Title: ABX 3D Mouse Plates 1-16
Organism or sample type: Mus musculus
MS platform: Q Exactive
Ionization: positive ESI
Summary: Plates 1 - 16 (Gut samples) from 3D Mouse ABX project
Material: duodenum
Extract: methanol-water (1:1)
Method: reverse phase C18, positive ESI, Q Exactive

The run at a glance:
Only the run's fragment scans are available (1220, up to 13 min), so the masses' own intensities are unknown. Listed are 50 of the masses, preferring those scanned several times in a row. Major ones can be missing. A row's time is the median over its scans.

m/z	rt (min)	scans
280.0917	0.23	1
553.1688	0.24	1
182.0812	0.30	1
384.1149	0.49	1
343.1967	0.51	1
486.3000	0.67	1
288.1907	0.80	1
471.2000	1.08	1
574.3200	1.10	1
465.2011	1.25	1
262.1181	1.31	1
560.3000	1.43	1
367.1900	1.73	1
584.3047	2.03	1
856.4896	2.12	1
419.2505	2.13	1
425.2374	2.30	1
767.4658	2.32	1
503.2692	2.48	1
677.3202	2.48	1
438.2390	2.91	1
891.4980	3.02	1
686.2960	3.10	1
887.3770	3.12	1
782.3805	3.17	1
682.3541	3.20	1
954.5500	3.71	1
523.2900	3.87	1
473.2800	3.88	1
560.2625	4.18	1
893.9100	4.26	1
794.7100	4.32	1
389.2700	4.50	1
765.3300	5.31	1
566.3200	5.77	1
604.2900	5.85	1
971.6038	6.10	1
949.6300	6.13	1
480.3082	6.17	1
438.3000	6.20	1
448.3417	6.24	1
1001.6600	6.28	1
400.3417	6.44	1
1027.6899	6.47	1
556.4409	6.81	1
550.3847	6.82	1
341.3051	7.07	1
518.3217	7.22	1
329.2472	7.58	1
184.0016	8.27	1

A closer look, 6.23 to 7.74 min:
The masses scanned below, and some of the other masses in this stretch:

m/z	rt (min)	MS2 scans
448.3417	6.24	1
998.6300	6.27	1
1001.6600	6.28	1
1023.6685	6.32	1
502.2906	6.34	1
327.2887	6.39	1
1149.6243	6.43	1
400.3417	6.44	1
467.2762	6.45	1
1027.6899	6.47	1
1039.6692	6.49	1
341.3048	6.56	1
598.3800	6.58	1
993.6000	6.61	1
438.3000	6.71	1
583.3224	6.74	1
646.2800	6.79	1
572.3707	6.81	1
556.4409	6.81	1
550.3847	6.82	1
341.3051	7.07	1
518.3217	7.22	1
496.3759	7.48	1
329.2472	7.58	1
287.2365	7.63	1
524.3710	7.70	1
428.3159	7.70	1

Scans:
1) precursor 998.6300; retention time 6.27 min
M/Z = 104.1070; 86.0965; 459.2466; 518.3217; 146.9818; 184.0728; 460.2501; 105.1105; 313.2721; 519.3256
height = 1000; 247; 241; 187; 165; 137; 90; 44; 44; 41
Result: By mass alone: 104.1070 C5H14NO+, 86.0965 C5H12N+.

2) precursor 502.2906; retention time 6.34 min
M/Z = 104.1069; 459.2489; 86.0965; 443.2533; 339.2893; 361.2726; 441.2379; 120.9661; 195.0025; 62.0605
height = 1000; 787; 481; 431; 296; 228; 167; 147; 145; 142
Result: Composition C23H46NNaO7P+; not identified further. Likely class: Glycerophospholipids.
Fragment ions:
- 62.0605 C2H8NO+
- 86.0965 C5H12N+
- 104.1069 C5H14NO+
- 195.0025 C3H9NaO6P+
- 339.2893 C21H39O3+ (loss of C2H7NNaO4P)
- 361.2726 C21H38NaO3+ (loss of C2H8NO4P)
- 441.2379 C21H39NaO6P+ (loss of C2H7NO)
- 443.2533 C21H41NaO6P+ (loss of C2H5NO)
- 459.2489 C21H41NaO7P+ (loss of C2H5N)

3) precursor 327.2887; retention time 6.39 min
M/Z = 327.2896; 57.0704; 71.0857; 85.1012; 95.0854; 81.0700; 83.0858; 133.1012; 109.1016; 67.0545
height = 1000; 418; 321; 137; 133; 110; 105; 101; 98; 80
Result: Composition C20H39O3+; not identified further. Likely class: Glycerolipids.
Fragment ions:
- 57.0704 C4H9+
- 67.0545 C5H7+
- 71.0857 C5H11+
- 81.0700 C6H9+
- 83.0858 C6H11+
- 85.1012 C6H13+
- 95.0854 C7H11+
- 109.1016 C8H13+
- 133.1012 C10H13+
- 327.2896 C20H39O3+ precursor

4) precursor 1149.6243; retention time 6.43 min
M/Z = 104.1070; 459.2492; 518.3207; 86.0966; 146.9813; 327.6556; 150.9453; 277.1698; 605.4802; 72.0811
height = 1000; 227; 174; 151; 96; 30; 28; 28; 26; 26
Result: By mass alone: 104.1070 C5H14NO+, 86.0966 C5H12N+.

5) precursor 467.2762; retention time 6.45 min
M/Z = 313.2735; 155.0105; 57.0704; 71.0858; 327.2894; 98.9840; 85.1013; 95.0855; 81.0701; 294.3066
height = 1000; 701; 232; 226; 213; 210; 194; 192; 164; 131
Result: Ion formula probably C22H44O8P+.
Fragment ions:
- 57.0704 C4H9+
- 71.0858 C5H11+
- 81.0701 C6H9+
- 85.1013 C6H13+
- 95.0855 C7H11+
- 98.9840 H4O4P+
- 155.0105 C3H8O5P+
- 313.2735 C19H37O3+ (loss of C3H7O5P)
- 327.2894 C20H39O3+ (loss of C2H5O5P)

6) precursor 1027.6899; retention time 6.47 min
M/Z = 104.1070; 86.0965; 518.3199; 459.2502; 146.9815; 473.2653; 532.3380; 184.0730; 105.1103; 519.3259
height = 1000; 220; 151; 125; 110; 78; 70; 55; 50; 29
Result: By mass alone: 104.1070 C5H14NO+, 86.0965 C5H12N+.

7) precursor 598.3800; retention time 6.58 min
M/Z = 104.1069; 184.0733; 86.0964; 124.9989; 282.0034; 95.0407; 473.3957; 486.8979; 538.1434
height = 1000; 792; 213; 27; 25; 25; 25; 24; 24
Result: By mass alone: 104.1069 C5H14NO+, 86.0964 C5H12N+.

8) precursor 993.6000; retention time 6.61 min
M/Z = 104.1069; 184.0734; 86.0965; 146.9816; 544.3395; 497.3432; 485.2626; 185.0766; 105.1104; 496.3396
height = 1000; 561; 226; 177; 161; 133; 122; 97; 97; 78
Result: By mass alone: 104.1069 C5H14NO+, 86.0965 C5H12N+.

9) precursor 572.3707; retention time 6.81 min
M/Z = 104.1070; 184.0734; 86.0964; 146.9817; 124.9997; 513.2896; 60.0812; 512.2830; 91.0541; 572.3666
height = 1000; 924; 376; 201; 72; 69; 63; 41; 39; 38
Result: Composition C28H56NNaO7P+; not identified further. Likely class: Glycerophospholipids. This ion alone may not settle the call.
Fragment ions:
- 60.0812 C3H10N+
- 86.0964 C5H12N+
- 104.1070 C5H14NO+
- 146.9817 C2H5NaO4P+
- 572.3666 C28H56NNaO7P+ precursor

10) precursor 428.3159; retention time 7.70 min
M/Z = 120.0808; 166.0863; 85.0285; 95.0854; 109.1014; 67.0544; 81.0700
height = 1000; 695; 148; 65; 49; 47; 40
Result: C27H41NO3, seen as [M+H]+: FA 18:2 amide of phenylalanine. Class: N-acyl amide.
Fragment ions:
- 67.0544 C5H7+
- 81.0700 C6H9+
- 85.0285 C4H5O2+
- 95.0854 C7H11+
- 109.1014 C8H13+
- 120.0808 C8H10N+
- 166.0863 C9H12NO2+

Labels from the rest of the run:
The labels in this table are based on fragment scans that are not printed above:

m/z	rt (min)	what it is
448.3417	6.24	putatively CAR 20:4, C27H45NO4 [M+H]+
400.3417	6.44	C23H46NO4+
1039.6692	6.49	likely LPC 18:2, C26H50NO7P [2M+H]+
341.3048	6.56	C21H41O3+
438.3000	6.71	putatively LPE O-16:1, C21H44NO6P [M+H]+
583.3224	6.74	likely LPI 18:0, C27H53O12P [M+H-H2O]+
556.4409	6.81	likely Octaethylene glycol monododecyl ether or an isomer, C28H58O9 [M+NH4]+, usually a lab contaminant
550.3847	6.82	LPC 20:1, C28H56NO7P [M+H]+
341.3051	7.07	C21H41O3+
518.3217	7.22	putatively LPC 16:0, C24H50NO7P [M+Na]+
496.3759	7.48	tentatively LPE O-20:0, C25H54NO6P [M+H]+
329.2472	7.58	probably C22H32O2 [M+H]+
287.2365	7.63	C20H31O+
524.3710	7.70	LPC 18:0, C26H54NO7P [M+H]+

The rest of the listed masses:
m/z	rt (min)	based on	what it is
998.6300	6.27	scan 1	unknown
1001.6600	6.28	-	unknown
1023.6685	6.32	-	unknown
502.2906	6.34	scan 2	C23H46NNaO7P+
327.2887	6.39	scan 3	C20H39O3+
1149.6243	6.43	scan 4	unknown
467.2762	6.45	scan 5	tentatively C22H44O8P+
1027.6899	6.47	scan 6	unknown
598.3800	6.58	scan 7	unknown
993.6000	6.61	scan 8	unknown
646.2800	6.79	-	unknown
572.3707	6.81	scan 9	probably C28H56NNaO7P+
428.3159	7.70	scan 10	putatively FA 18:2 amide of phenylalanine, C27H41NO3 [M+H]+